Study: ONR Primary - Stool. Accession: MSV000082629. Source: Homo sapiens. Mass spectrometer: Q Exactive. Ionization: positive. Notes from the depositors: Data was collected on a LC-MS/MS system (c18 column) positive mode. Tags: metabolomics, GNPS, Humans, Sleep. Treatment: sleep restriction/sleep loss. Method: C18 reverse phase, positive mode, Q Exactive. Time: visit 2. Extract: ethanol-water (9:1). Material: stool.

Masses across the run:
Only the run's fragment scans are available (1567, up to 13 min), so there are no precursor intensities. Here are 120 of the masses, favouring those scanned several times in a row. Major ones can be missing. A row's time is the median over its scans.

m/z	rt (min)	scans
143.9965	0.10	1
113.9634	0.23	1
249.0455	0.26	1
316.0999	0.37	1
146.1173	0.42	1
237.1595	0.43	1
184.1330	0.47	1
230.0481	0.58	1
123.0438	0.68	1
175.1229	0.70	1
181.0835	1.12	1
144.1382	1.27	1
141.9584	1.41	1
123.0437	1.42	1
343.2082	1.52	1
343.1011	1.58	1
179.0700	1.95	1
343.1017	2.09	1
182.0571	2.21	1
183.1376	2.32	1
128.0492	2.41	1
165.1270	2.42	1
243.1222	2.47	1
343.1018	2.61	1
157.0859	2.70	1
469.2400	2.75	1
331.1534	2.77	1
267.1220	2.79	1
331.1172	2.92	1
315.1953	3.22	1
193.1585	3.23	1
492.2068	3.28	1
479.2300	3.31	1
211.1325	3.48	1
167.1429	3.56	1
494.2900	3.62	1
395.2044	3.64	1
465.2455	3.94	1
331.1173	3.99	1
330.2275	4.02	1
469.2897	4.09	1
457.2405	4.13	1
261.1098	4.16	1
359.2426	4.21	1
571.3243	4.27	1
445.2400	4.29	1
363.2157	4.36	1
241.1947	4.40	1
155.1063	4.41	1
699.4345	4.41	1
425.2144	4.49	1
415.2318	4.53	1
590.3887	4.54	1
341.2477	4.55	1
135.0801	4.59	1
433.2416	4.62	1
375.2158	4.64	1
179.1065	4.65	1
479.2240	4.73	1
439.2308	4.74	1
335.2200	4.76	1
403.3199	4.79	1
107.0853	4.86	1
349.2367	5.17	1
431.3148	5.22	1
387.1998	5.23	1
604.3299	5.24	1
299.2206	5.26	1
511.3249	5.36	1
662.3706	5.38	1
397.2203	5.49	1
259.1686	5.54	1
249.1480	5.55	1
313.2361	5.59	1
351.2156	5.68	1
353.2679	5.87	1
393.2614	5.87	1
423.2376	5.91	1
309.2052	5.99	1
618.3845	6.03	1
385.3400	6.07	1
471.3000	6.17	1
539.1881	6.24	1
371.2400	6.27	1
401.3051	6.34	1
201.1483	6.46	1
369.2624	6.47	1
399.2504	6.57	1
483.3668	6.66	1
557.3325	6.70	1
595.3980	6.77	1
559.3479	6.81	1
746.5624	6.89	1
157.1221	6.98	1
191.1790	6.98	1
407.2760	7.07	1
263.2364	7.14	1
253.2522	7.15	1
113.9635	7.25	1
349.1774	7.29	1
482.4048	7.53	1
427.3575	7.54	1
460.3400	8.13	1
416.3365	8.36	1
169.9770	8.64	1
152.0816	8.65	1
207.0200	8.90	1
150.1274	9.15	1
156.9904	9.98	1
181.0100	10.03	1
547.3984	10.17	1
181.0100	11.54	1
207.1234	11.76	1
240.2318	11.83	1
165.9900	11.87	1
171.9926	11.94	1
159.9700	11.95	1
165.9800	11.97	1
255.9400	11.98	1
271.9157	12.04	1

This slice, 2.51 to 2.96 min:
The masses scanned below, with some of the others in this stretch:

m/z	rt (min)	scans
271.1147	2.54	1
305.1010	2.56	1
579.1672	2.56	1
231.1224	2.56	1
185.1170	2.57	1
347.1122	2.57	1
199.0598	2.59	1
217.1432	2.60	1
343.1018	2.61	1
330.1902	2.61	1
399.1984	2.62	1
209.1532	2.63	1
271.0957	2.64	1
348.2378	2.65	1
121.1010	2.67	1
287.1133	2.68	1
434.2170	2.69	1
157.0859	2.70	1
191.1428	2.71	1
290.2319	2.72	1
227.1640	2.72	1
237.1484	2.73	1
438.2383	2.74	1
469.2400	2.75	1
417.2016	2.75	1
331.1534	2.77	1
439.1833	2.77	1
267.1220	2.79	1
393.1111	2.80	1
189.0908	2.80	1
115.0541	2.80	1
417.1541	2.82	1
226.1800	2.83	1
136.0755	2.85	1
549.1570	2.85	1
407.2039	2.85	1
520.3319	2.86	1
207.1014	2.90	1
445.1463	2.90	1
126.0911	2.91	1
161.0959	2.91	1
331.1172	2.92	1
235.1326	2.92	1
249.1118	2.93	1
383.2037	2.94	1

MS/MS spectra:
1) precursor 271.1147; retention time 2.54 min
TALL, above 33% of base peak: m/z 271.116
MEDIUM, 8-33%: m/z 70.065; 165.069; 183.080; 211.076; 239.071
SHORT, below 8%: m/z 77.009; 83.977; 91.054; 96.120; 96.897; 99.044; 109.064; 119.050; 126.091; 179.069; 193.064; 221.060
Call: Small ions: 126.091 C7H12NO+, 99.044 C5H7O2+, 91.054 C7H7+, 70.065 C4H8N+. Often a marker: 70.065 (proline immonium); isomers are possible. No confident formula. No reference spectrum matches.

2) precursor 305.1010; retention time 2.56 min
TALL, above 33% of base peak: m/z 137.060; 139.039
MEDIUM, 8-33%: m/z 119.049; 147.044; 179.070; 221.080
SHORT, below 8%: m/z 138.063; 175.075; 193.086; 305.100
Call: [M+H]+ of C16H16O6; best candidate, uncertain: Symplocosidin, COc1cc(C2Oc3cc(O)cc(O)c3CC2O)ccc1O. Likely class: Flavonoids.
Candidates for C16H16O6 [M+H]+, with the chance of each: Symplocosidin, COc1cc(C2Oc3cc(O)cc(O)c3CC2O)ccc1O 0.58; 4'-O-Methylcatechin, COc1ccc(C2Oc3cc(O)cc(O)c3CC2O)cc1O 0.10; none of these 0.32
Fragment ions: 305.100 C16H17O6+ precursor; 221.080 C12H13O4+ (C4H4O2 lost); 193.086 C11H13O3+; 179.070 C10H11O3+; 175.075 C11H11O2+; 147.044 C9H7O2+; 139.039 C7H7O3+; 137.060 C8H9O2+; 119.049 C8H7O+

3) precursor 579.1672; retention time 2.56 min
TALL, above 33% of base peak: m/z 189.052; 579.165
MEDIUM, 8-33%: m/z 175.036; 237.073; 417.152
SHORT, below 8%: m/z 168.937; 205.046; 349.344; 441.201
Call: Ion formula probably C25H32NaO14+.
Fragment ions: 579.165 C25H32NaO14+ precursor; 417.152 C20H26NaO8+; 237.073 C10H14NaO5+; 189.052 C9H10NaO3+; 175.036 C8H8NaO3+

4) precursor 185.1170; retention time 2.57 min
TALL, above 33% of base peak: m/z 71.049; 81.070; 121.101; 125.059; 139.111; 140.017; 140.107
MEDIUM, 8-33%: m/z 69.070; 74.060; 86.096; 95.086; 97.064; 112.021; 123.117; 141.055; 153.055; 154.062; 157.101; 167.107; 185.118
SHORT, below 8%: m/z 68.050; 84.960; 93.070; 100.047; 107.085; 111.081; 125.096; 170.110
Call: Neutral losses: H2O to 167.107, CH2O2 to 139.111, CH2O2 + H2O to 121.101. Small ions: 167.107 C10H15O2+, 141.055 C7H9O3+, 140.107 C8H14NO+, 139.111 C9H15O+, 125.096 C8H13O+, 125.059 C7H9O2+, 123.117 C9H15+, 121.101 C9H13+, 111.081 C7H11O+, 107.085 C8H11+, 97.064 C6H9O+, 95.086 C7H11+, 93.070 C7H9+, 81.070 C6H9+, 71.049 C4H7O+, 69.070 C5H9+. No confident formula. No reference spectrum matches.

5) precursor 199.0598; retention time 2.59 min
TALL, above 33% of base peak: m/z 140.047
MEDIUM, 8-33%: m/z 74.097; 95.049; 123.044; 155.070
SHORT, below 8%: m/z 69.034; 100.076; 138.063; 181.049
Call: Likely Syringic acid, COc1cc(C(=O)O)cc(OC)c1O (C9H10O5, [M+H]+). Likely class: Benzene and substituted derivatives.
Candidates for C9H10O5 [M+H]+, with the chance of each: Syringic acid, COc1cc(C(=O)O)cc(OC)c1O 0.79; none of these 0.21
Fragment ions: 181.049 C9H9O4+ (H2O lost); 155.070 C8H11O3+ (CO2 lost); 140.047 C7H8O3+•; 123.044 C7H7O2+ (C2H4O3 lost); 95.049 C6H7O+

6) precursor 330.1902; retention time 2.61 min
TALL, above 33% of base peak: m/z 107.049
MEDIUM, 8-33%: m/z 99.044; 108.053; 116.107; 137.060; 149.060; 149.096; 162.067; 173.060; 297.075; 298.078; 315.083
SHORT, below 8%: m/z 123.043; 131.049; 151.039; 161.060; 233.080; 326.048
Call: Ion formula probably C16H28NO6+.
Fragment ions: 173.060 C11H9O2+; 162.067 C10H10O2+•; 161.060 C10H9O2+; 151.039 C8H7O3+; 149.096 C10H13O+; 149.060 C9H9O2+; 137.060 C8H9O2+; 131.049 C9H7O+; 123.043 C7H7O2+; 107.049 C7H7O+; 99.044 C5H7O2+

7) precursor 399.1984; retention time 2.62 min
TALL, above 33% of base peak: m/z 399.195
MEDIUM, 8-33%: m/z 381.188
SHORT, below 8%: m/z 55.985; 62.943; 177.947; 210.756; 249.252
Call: Neutral losses: H2O to 381.188. Formula candidates: C18H32NaO8+, score 0.30. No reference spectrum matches.

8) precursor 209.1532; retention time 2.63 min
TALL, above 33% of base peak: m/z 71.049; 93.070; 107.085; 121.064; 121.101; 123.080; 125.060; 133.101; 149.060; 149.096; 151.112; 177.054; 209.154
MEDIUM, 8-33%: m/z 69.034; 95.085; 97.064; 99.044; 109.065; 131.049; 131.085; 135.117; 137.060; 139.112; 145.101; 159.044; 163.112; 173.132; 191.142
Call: Ion formula C13H21O2+; adduct and structure open.
Fragment ions: 209.154 C13H21O2+ precursor; 191.142 C13H19O+ (H2O lost); 173.132 C13H17+ (2 H2O lost); 163.112 C11H15O+ (C2H6O lost); 151.112 C10H15O+ (C3H6O lost); 149.096 C10H13O+ (C3H8O lost); 145.101 C11H13+; 139.112 C9H15O+ (C4H6O lost); 137.060 C8H9O2+ (C5H12 lost); 135.117 C10H15+ (C3H6O2 lost); 133.101 C10H13+ (C3H8O2 lost); 131.085 C10H11+; 125.060 C7H9O2+ (C6H12 lost); 123.080 C8H11O+ (C5H10O lost); 121.101 C9H13+ (C4H8O2 lost); 121.064 C8H9O+ (C5H12O lost); 109.065 C7H9O+; 107.085 C8H11+; 99.044 C5H7O2+; 97.064 C6H9O+; 95.085 C7H11+; 93.070 C7H9+; 71.049 C4H7O+; 69.034 C4H5O+

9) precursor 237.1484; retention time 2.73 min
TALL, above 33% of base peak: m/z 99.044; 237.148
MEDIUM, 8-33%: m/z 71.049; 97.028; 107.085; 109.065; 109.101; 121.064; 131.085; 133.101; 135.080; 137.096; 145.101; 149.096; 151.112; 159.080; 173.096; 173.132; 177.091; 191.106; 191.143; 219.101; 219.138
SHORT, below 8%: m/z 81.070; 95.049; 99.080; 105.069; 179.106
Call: Ion formula C14H21O3+; adduct and structure open.
Fragment ions: 237.148 C14H21O3+ precursor; 219.138 C14H19O2+ (H2O lost); 191.143 C13H19O+ (CH2O2 lost); 191.106 C12H15O2+ (C2H6O lost); 179.106 C11H15O2+ (C3H6O lost); 177.091 C11H13O2+ (C3H8O lost); 173.132 C13H17+ (CH2O2 + H2O lost); 173.096 C12H13O+; 159.080 C11H11O+; 151.112 C10H15O+ (C4H6O2 lost); 149.096 C10H13O+ (C4H8O2 lost); 145.101 C11H13+ (C3H8O3 lost); 137.096 C9H13O+; 135.080 C9H11O+; 133.101 C10H13+; 131.085 C10H11+; 121.064 C8H9O+; 109.101 C8H13+; 109.065 C7H9O+; 107.085 C8H11+; 105.069 C8H9+; 99.080 C6H11O+; 99.044 C5H7O2+; 97.028 C5H5O2+; 95.049 C6H7O+; 81.070 C6H9+; 71.049 C4H7O+

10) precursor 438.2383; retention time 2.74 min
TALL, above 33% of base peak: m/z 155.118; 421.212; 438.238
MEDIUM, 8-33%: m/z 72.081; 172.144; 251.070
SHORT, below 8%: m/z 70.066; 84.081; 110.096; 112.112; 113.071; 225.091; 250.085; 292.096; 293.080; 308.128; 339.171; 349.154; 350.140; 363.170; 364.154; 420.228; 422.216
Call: [M+H]+ of Lunarine (C25H31N3O4); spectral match. O=C1CCC23C=CC(O)=NCCCCNCCCN=C(O)C=Cc4ccc(c2c4)OC3C1. (Organoheterocyclic compounds / Coumarans).
Fragment ions: 438.238 C25H32N3O4+ precursor; 421.212 C25H29N2O4+ (NH3 lost); 420.228 C25H30N3O3+ (H2O lost); 364.154 C22H22NO4+ (C3H10N2 lost); 363.170 C22H23N2O3+ (C3H9NO lost); 350.140 C21H20NO4+ (C4H12N2 lost); 349.154 C21H21N2O3+ (C4H11NO lost); 339.171 C20H23N2O3+ (C5H9NO lost); 293.080 C18H13O4+; 292.096 C18H14NO3+; 251.070 C16H11O3+; 225.091 C15H13O2+; 172.144 C8H18N3O+; 155.118 C8H15N2O+; 113.071 C5H9N2O+; 112.112 C7H14N+; 110.096 C7H12N+; 84.081 C5H10N+; 72.081 C4H10N+; 70.066 C4H8N+

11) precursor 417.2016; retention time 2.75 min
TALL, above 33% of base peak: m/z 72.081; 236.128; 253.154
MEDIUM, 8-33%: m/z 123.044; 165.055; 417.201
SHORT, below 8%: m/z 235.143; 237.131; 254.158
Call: C22H29N2O6+; most likely C22H28N2O6 as [M+H]+. No structure assigned. Likely class: Phenols.
Candidates for C22H28N2O6 [M+H]+, with the chance of each: O=C(CCc1ccc(O)c(O)c1)NCCCCNC(=O)CCc1ccc(O)c(O)c1 (in silico) 0.20; O=C(CCc1ccc(O)cc1O)NCCCCNC(=O)CCc1ccc(O)cc1O 0.04; none of these 0.76
Fragment ions: 417.201 C22H29N2O6+ precursor; 253.154 C13H21N2O3+; 236.128 C13H18NO3+; 235.143 C13H19N2O2+; 165.055 C9H9O3+; 123.044 C7H7O2+; 72.081 C4H10N+

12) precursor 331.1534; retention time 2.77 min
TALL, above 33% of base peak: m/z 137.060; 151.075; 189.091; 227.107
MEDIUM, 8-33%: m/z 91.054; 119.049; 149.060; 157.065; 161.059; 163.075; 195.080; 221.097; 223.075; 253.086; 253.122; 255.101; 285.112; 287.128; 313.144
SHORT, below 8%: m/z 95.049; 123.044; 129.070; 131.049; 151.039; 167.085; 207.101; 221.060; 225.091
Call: Ion formula C19H23O5+; adduct and structure open.
Fragment ions: 313.144 C19H21O4+ (H2O lost); 287.128 C17H19O4+ (C2H4O lost); 285.112 C17H17O4+ (C2H6O lost); 255.101 C16H15O3+ (C3H8O2 lost); 253.122 C17H17O2+ (C2H6O3 lost); 253.086 C16H13O3+; 227.107 C15H15O2+; 225.091 C15H13O2+; 207.101 C12H15O3+; 195.080 C14H11O+; 189.091 C12H13O2+; 167.085 C13H11+; 163.075 C10H11O2+; 161.059 C10H9O2+; 157.065 C11H9O+; 151.075 C9H11O2+; 151.039 C8H7O3+; 149.060 C9H9O2+; 137.060 C8H9O2+; 131.049 C9H7O+; 129.070 C10H9+; 123.044 C7H7O2+; 119.049 C8H7O+; 95.049 C6H7O+; 91.054 C7H7+

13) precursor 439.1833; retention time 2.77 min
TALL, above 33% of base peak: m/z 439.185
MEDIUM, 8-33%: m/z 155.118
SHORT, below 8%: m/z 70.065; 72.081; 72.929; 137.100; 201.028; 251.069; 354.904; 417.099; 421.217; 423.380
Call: Appears at about the same time as scan 11, and together they fit one molecule, C22H28N2O6, as [M+H]+ there and [M+Na]+ here. The ion is then C22H28N2NaO6+.
Fragment ions: 439.185 C22H28N2NaO6+ precursor; 251.069 C16H11O3+; 155.118 C8H15N2O+; 72.081 C4H10N+; 70.065 C4H8N+

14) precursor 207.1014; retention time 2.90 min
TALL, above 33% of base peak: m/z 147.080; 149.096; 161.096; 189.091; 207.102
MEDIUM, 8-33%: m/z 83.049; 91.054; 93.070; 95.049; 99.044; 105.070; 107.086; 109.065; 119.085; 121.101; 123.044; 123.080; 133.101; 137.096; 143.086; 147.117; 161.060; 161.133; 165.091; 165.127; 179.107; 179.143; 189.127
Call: Ion formula C12H15O3+; adduct and structure open.
Fragment ions: 207.102 C12H15O3+ precursor; 189.091 C12H13O2+ (H2O lost); 179.107 C11H15O2+ (CO lost); 165.091 C10H13O2+ (C2H2O lost); 161.096 C11H13O+ (CH2O2 lost); 161.060 C10H9O2+ (C2H6O lost); 149.096 C10H13O+ (C2H2O2 lost); 147.080 C10H11O+ (C2H4O2 lost); 143.086 C11H11+ (CH2O2 + H2O lost); 137.096 C9H13O+ (C3H2O2 lost); 133.101 C10H13+ (C2H2O3 lost); 123.080 C8H11O+ (C4H4O2 lost); 123.044 C7H7O2+ (C5H8O lost); 121.101 C9H13+ (C3H2O3 lost); 119.085 C9H11+ (C3H4O3 lost); 109.065 C7H9O+ (C5H6O2 lost); 107.086 C8H11+; 105.070 C8H9+; 99.044 C5H7O2+; 95.049 C6H7O+; 93.070 C7H9+; 91.054 C7H7+; 83.049 C5H7O+

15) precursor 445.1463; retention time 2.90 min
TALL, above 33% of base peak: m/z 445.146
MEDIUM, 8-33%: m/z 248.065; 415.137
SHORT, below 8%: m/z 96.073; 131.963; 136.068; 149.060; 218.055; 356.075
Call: C21H26NaO9+; most likely C21H26O9 as [M+Na]+. No structure assigned.
Candidates for C21H26O9 [M+Na]+, with the chance of each: COc1cc(C(O)C(CO)Oc2c(OC)cc(C(=O)CCO)cc2OC)ccc1O 0.29; none of these 0.71
Fragment ions: 445.146 C21H26NaO9+ precursor; 415.137 C20H24NaO8+ (CH2O lost); 248.065 C11H13NaO5+•; 218.055 C10H11NaO4+•; 149.060 C9H9O2+

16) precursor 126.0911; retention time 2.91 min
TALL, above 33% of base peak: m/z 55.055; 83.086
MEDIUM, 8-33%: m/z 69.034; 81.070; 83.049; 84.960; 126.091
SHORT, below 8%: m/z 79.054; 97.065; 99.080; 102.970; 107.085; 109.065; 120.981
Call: Ion formula C7H12NO+; adduct and structure open. Likely class: Organonitrogen compounds.
Fragment ions: 126.091 C7H12NO+ precursor; 83.086 C6H11+ (HNCO lost); 83.049 C5H7O+ (C2H5N lost); 81.070 C6H9+ (CH3NO lost); 79.054 C6H7+ (CH5NO lost); 69.034 C4H5O+ (C3H7N lost); 55.055 C4H7+ (C3H5NO lost)

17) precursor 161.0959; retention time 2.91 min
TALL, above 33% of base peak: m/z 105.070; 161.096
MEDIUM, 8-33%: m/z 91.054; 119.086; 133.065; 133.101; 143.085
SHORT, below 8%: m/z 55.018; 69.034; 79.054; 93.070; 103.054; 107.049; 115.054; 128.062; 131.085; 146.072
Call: Ion formula C11H13O+; adduct and structure open.
Fragment ions: 161.096 C11H13O+ precursor; 146.072 C10H10O+•; 143.085 C11H11+ (H2O lost); 133.101 C10H13+ (CO lost); 133.065 C9H9O+ (C2H4 lost); 131.085 C10H11+ (CH2O lost); 128.062 C10H8+•; 119.086 C9H11+ (C2H2O lost); 115.054 C9H7+ (C2H6O lost); 107.049 C7H7O+ (C4H6 lost); 105.070 C8H9+ (C3H4O lost); 103.054 C8H7+ (C3H6O lost); 93.070 C7H9+ (C4H4O lost); 91.054 C7H7+ (C4H6O lost); 79.054 C6H7+ (C5H6O lost); 55.018 C3H3O+

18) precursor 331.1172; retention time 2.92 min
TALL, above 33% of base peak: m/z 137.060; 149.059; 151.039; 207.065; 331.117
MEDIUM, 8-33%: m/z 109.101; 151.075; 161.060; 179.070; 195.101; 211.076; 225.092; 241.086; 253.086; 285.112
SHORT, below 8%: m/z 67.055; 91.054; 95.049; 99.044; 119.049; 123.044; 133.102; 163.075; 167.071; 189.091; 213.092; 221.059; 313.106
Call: C18H19O6+; most likely C18H18O6 as [M+H]+. No structure assigned.
Fragment ions: 331.117 C18H19O6+ precursor; 313.106 C18H17O5+ (H2O lost); 285.112 C17H17O4+ (CH2O2 lost); 253.086 C16H13O3+ (C2H6O3 lost); 241.086 C15H13O3+ (C3H6O3 lost); 225.092 C15H13O2+; 221.059 C15H9O2+; 211.076 C14H11O2+; 207.065 C11H11O4+; 195.101 C11H15O3+; 189.091 C12H13O2+; 179.070 C10H11O3+; 167.071 C9H11O3+; 163.075 C10H11O2+; 161.060 C10H9O2+; 151.075 C9H11O2+; 151.039 C8H7O3+; 149.059 C9H9O2+; 137.060 C8H9O2+; 133.102 C10H13+; 123.044 C7H7O2+; 119.049 C8H7O+; 109.101 C8H13+; 99.044 C5H7O2+; 95.049 C6H7O+; 91.054 C7H7+; 67.055 C5H7+

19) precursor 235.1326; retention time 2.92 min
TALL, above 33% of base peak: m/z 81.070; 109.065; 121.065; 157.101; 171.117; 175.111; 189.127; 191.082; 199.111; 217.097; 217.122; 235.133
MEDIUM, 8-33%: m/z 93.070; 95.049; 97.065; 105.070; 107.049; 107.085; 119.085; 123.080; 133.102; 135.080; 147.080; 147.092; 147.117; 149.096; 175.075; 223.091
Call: Ion formula C14H19O3+; adduct and structure open.
Fragment ions: 235.133 C14H19O3+ precursor; 217.122 C14H17O2+ (H2O lost); 199.111 C14H15O+ (2 H2O lost); 189.127 C13H17O+ (CH2O2 lost); 175.111 C12H15O+ (C2H4O2 lost); 175.075 C11H11O2+ (C3H8O lost); 171.117 C13H15+ (CH2O2 + H2O lost); 157.101 C12H13+ (C2H6O3 lost); 149.096 C10H13O+ (C4H6O2 lost); 147.117 C11H15+ (C3H4O3 lost); 147.080 C10H11O+ (C4H8O2 lost); 135.080 C9H11O+; 133.102 C10H13+; 123.080 C8H11O+; 121.065 C8H9O+; 119.085 C9H11+; 109.065 C7H9O+; 107.085 C8H11+; 107.049 C7H7O+; 105.070 C8H9+; 97.065 C6H9O+; 95.049 C6H7O+; 93.070 C7H9+; 81.070 C6H9+

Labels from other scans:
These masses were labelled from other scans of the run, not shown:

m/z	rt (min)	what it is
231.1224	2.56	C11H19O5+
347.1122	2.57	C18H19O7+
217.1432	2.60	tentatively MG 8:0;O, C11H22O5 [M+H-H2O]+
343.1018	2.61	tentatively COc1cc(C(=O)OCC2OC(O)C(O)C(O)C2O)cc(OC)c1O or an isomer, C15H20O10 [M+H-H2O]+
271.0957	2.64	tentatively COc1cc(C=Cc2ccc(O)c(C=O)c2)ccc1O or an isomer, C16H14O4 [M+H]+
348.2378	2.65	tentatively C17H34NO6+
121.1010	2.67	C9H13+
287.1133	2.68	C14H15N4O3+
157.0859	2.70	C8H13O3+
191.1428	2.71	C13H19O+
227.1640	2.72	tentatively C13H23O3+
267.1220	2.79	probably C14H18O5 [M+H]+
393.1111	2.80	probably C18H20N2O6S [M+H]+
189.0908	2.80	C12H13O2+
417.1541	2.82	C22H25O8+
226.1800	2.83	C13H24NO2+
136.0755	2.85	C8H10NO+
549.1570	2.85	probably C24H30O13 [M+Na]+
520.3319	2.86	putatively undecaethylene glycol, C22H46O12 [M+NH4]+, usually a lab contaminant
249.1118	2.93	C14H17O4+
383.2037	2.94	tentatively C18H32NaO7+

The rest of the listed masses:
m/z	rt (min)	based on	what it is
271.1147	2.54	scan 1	unknown
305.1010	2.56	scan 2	tentatively Symplocosidin, C16H16O6 [M+H]+
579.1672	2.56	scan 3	tentatively C25H32NaO14+
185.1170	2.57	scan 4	unknown
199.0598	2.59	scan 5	likely Syringic acid, C9H10O5 [M+H]+
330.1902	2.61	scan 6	tentatively C16H28NO6+
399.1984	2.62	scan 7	unknown
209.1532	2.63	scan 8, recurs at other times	C13H21O2+ (perhaps background, or a peak's tail)
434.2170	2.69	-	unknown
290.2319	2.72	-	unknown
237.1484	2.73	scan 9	C14H21O3+
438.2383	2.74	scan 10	putatively Lunarine, C25H31N3O4 [M+H]+
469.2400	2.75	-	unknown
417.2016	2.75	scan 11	probably C22H28N2O6 [M+H]+
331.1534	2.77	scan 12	C19H23O5+
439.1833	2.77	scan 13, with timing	probably [M+Na]+ of the molecule that gives 417.2016 (C22H28N2O6)
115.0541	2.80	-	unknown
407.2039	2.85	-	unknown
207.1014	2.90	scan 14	C12H15O3+
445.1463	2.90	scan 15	probably C21H26O9 [M+Na]+
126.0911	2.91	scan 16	C7H12NO+
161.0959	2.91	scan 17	C11H13O+
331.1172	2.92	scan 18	probably C18H18O6 [M+H]+
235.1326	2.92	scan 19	C14H19O3+

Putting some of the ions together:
- At 2.75 min, 2 masses probably come from one molecule, C22H28N2O6: 417.2016 [M+H]+ and 439.1833 [M+Na]+.